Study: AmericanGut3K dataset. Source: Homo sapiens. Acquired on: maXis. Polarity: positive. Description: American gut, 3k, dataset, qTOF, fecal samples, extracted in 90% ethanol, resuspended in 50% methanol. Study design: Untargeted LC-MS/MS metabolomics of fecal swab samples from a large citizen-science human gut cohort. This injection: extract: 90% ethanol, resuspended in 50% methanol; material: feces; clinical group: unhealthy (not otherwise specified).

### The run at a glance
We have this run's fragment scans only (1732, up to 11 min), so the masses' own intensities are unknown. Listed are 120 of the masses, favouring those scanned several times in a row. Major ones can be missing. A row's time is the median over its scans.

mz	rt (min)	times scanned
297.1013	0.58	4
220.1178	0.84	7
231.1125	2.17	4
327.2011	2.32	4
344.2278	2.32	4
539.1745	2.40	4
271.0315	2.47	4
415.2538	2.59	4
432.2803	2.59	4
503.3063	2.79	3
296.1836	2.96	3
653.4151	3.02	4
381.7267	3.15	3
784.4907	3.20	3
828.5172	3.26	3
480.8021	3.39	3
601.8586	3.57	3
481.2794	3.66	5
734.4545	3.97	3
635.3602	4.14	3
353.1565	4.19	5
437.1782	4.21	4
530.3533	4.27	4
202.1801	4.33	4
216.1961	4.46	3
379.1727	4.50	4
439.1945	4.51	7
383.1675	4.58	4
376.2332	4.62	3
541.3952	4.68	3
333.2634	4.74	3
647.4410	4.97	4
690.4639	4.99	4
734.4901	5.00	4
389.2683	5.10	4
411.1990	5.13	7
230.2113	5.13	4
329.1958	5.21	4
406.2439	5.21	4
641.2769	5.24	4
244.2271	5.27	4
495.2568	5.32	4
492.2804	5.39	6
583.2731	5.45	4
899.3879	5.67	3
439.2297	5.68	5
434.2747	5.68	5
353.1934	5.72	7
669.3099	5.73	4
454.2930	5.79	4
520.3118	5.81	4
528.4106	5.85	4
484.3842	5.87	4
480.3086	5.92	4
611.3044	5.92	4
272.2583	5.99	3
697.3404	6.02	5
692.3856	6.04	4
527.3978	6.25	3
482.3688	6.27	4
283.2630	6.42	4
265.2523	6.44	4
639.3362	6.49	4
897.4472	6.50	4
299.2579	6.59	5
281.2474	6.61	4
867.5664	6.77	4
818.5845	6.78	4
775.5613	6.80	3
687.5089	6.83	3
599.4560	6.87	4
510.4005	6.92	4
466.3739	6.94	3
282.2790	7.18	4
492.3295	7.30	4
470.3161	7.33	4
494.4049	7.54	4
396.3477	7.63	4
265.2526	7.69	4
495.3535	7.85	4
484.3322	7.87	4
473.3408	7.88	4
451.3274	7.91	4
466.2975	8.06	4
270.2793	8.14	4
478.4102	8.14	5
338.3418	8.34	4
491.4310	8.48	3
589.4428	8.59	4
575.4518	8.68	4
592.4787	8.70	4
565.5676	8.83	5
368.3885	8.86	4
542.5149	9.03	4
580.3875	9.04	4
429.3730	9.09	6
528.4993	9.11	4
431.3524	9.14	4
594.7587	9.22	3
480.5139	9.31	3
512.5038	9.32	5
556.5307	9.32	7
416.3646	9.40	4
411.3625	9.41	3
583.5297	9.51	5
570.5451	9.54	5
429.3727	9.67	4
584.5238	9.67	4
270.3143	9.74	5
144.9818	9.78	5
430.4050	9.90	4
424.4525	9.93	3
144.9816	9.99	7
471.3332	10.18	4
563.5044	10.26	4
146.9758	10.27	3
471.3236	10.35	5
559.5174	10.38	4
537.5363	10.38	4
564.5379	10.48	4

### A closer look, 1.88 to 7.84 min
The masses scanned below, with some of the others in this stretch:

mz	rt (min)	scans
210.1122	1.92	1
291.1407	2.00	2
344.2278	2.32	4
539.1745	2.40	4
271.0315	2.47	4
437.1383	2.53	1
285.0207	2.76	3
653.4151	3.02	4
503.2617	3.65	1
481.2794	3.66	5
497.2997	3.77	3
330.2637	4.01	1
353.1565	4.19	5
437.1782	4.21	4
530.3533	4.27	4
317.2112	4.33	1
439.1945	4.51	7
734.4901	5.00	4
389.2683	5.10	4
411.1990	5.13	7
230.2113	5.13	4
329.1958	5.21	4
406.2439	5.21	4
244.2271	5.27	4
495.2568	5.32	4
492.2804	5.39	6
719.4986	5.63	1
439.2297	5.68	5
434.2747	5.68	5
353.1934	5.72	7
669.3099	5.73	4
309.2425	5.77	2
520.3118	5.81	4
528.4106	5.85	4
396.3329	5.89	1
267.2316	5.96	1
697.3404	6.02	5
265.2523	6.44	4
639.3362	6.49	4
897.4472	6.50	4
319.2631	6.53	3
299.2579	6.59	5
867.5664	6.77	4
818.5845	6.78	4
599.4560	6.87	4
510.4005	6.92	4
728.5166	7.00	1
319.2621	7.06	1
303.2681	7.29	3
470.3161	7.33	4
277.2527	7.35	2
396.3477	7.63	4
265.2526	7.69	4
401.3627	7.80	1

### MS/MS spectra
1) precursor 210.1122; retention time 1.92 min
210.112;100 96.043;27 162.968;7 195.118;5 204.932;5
C11H16NO3+; most likely C11H15NO3 as [M+H]+. No structure assigned.

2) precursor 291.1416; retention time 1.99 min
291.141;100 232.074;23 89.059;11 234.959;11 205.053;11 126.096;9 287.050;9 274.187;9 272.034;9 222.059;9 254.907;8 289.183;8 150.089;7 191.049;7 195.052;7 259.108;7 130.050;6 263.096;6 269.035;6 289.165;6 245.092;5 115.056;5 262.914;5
Small ions: 130.050 C5H8NO3+, 89.059 C4H9O2+. Commonly read as 89.059 (polyethylene glycol unit), though other structures fit. No formula scored well. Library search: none.

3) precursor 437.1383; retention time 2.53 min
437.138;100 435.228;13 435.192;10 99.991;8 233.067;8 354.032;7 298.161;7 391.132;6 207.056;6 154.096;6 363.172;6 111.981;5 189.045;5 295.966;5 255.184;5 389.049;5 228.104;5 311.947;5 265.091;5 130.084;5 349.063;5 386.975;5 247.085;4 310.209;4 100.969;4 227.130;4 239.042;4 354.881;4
Neutral losses: CH2O2 to 391.132. No formula scored well. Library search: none.

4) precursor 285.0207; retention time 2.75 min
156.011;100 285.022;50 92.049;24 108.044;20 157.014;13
Peaks explained: 156.011 C6H6NO2S+, 108.044 C6H6NO+, 92.049 C6H6N+. Sulfaclozine, C10H9ClN4O2S, [M+H]+, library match (level 2). SMILES Nc1ccc(S(=O)(=O)Nc2cncc(Cl)n2)cc1 Could also be Sulfachloropyridazine (Nc1ccc(S(=O)(=O)Nc2ccc(Cl)nn2)cc1). (Benzenoids / Benzene and substituted derivatives)

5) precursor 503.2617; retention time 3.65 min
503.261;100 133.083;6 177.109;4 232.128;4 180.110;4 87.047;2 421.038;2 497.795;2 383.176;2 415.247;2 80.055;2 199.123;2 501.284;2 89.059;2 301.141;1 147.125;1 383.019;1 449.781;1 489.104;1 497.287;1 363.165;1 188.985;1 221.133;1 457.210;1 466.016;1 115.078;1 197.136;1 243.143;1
Best ion formula, uncertain: C26H40NaO8+. This scan alone may not settle the call.

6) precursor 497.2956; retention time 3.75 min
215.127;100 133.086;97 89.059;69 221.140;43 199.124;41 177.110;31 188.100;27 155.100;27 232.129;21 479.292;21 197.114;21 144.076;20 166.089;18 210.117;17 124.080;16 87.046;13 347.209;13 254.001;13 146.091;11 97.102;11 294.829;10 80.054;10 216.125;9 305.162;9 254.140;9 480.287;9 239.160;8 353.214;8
C23H45O11+; most likely C23H44O11 as [M+H]+. No structure assigned. This scan alone may not settle the call.
Structure candidates for C23H44O11 [M+H]+, most likely first:
  C#CCOCCOCCOCCOCCOCCOCCOCCOCCOCCOCCO, p=0.16
  other, p=0.84

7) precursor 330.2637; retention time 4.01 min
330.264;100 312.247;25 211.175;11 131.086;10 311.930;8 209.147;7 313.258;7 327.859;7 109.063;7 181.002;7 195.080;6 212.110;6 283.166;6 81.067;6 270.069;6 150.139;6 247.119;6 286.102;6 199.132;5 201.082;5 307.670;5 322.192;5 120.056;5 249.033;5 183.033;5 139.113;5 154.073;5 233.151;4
Fragment formulas: 199.132 C11H19O3+, 131.086 C10H11+. Composition C18H36NO4+; not identified further.

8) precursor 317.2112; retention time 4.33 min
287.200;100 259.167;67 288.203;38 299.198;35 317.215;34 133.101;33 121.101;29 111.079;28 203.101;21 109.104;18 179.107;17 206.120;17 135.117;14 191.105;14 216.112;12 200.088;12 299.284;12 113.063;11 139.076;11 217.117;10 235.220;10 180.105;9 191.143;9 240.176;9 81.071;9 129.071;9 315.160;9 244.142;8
Fragments: 287.200 C19H27O2+, 259.167 C17H23O2+. Composition C20H29O3+; not identified further.
Structure candidates for C20H30O4 [M+H-H2O]+, most likely first:
  14-deoxyandrographolide, C=C1CCC2C(C)(CO)C(O)CCC2(C)C1CCC1=CCOC1=O, p=0.10
  Deoxyandrographolide, CC1=C(CCC2=CCOC2=O)C2(C)CCC(O)C(C)(CO)C2CC1, p=0.09
  other, p=0.81

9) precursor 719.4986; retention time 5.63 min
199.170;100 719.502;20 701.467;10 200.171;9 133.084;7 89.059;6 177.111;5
C34H72NO14+; most likely C34H68O14 as [M+NH4]+. No structure assigned. The selected precursor is its M+1 isotope peak.

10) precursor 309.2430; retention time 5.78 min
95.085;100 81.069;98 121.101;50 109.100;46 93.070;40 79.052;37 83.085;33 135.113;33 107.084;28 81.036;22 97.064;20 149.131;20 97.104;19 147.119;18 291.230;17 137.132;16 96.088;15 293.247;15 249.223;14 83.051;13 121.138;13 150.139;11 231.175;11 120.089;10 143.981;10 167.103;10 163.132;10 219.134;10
Peaks explained: 121.101 C9H13+, 109.100 C8H13+, 95.085 C7H11+, 93.070 C7H9+, 83.085 C6H11+, 81.069 C6H9+. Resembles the [M+H-H2O]+ spectrum of Avocadene 1-acetate (C=CCCCCCCCCCCCC(O)CC(O)COC(C)=O, m/z 311.2581); the precursor differs by -H2. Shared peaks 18, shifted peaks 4. That gives C19H33O3+. The formula is firmer than the structure.

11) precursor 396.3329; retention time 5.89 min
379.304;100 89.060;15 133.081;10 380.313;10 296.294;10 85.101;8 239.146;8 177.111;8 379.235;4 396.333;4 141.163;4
Fragment formulas: 379.304 C20H43O6+, 89.060 C4H9O2+. C20H46NO6+; most likely C20H42O6 as [M+NH4]+. No structure assigned. Class: Organooxygen compounds.
Structure candidates for C20H42O6 [M+NH4]+, most likely first:
  2-[2-[2-[2-(2-decoxyethoxy)ethoxy]ethoxy]ethoxy]ethanol, CCCCCCCCCCOCCOCCOCCOCCOCCO, p=0.35
  CC(C)CCCCCCCOCCOCCOCCOCCOCCO, p=0.11
  CCCCCCC(C)CCOCCOCCOCCOCCOCCO, p=0.05
  CCCCC(C)CCCCOCCOCCOCCOCCOCCO, p=0.05
  CCCCCCCC(C)COCCOCCOCCOCCOCCO, p=0.05
  other, p=0.39

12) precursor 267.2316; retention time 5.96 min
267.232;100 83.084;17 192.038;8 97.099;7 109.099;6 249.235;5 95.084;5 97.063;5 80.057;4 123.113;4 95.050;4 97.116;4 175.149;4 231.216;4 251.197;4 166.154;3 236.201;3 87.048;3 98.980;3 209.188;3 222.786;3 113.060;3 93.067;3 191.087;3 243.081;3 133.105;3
Fragment formulas: 95.084 C7H11+, 83.084 C6H11+. C17H31O2+; most likely C17H30O2 as [M+H]+. No structure assigned.

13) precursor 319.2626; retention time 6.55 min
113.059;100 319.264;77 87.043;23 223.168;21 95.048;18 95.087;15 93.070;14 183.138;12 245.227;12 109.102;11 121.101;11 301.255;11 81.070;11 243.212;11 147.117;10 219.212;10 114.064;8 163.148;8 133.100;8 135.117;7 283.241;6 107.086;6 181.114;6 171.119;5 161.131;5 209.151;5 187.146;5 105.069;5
Assigned ions: 223.168 C14H23O2+, 113.059 C6H9O2+, 87.043 C4H7O2+. Composition C21H35O2+; not identified further.

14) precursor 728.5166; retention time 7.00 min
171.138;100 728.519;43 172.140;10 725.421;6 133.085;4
Assigned ions: 171.138 C10H19O2+, 133.085 C6H13O3+. C36H74NO13+; most likely C36H70O13 as [M+NH4]+. No structure assigned.
Structure candidates for C36H70O13 [M+NH4]+, most likely first:
  CCCCCCCC(=O)OCCOCCOCCOCCOCCOCCOCCOCCOCCOCCOC(=O)CCCCCCC, p=0.45
  CCCCCCCC(=O)OCCOCCOCCOCCOCCOCCOCCOCCOCCOCCOC(=O)C(CC)CCCC, p=0.15
  CCCCC(CC)C(=O)OCCOCCOCCOCCOCCOCCOCCOCCOCCOCCOC(=O)C(CC)CCCC, p=0.04
  other, p=0.36

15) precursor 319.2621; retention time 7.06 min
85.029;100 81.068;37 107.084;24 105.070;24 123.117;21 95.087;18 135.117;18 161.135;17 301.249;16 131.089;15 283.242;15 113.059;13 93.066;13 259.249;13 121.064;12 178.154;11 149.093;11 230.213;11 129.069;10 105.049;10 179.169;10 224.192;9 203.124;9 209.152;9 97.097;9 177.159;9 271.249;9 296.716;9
Fragment formulas: 105.070 C8H9+, 85.029 C4H5O2+. Composition C21H35O2+; not identified further.

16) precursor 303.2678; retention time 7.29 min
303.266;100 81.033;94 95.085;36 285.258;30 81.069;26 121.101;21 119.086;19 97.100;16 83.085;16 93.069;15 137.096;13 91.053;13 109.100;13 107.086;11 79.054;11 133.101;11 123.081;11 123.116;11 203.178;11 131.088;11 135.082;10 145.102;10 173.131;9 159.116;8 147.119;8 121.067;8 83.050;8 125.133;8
Peaks explained: 285.258 C21H33+, 95.085 C7H11+, 81.069 C6H9+, 81.033 C5H5O+. Composition C21H35O+; not identified further.
Structure candidates for C21H34O [M+H]+, most likely first:
  2-[(8Z,11Z)-heptadeca-8,11-dienyl]furan, CCCCCC=CCC=CCCCCCCCc1ccco1, p=0.11
  other, p=0.89

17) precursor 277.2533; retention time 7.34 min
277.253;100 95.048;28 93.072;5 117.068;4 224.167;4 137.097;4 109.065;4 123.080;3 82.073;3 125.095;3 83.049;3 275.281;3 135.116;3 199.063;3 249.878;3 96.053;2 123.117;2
Assigned product ions: 135.116 C10H15+, 125.095 C8H13O+, 123.080 C8H11O+, 109.065 C7H9O+, 95.048 C6H7O+, 83.049 C5H7O+. C19H33O+; most likely C19H32O as [M+H]+. No structure assigned.

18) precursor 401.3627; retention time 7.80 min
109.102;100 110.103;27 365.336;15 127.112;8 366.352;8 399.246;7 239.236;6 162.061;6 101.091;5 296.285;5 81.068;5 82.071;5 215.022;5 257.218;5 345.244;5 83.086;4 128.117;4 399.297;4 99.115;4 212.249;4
Composition C24H49O4+; not identified further. Another ion of the same compound would help confirm this.

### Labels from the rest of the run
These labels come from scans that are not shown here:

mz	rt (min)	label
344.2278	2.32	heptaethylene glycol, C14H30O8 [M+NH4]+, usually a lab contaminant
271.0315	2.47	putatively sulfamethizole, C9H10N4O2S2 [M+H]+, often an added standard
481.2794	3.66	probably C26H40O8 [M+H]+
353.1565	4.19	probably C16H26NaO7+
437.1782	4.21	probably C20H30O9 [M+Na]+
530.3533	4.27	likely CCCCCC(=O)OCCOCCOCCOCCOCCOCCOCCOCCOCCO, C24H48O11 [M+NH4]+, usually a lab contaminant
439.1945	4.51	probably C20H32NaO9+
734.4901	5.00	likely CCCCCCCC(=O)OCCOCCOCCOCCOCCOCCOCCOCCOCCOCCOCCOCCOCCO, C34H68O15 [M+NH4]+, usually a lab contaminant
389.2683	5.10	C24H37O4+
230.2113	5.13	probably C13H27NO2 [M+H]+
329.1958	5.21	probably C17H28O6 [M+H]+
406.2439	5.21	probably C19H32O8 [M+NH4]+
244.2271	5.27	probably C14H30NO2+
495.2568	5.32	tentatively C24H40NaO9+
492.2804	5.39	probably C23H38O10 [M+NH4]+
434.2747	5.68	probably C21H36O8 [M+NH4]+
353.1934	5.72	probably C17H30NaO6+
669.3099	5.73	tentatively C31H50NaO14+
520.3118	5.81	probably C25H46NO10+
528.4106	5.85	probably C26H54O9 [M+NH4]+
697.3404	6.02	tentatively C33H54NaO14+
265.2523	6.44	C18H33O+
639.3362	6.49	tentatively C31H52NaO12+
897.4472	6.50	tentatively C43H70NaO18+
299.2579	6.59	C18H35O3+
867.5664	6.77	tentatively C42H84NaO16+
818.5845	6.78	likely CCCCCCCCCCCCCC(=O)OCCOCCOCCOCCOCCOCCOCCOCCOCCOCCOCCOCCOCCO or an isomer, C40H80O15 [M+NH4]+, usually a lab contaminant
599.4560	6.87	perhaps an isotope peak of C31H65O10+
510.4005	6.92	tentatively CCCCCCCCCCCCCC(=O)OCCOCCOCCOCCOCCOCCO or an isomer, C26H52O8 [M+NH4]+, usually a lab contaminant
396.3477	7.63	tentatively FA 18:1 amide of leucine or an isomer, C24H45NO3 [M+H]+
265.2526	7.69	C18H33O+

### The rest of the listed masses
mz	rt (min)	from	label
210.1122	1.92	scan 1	probably C11H15NO3 [M+H]+
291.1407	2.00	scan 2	unknown
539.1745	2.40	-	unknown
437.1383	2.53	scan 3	unknown
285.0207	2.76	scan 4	putatively Sulfaclozine or an isomer, C10H9ClN4O2S [M+H]+, often an added standard
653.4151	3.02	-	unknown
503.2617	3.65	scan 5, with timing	probably [M+Na]+ of the molecule that gives 481.2794 (C26H40O8)
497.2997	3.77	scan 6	probably C23H44O11 [M+H]+, in a PEG-type series, so probably a contaminant
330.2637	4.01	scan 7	probably C18H36NO4+
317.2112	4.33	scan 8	C20H29O3+
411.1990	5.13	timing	probably [M+Na]+ of the molecule that gives 406.2439 (C19H32O8)
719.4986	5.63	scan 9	perhaps an isotope peak of C34H72NO14+
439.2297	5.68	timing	probably [M+Na]+ of the molecule that gives 434.2747 (C21H36O8)
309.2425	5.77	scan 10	C19H33O3+
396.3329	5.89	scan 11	probably C20H42O6 [M+NH4]+
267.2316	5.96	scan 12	probably C17H30O2 [M+H]+
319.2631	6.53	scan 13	C21H35O2+
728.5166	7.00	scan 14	probably C36H70O13 [M+NH4]+
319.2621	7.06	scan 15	C21H35O2+
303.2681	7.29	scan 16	C21H35O+
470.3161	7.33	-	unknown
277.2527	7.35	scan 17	probably C19H32O [M+H]+
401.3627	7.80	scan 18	probably C24H49O4+

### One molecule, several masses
- At 3.66 min, 2 masses probably come from one molecule, C26H40O8: 481.2794 [M+H]+ and 503.2617 [M+Na]+.
- At 5.21 min, 2 masses probably come from one molecule, C19H32O8: 406.2439 [M+NH4]+ and 411.1990 [M+Na]+.
- At 5.68 min, 2 masses probably come from one molecule, C21H36O8: 434.2747 [M+NH4]+ and 439.2297 [M+Na]+.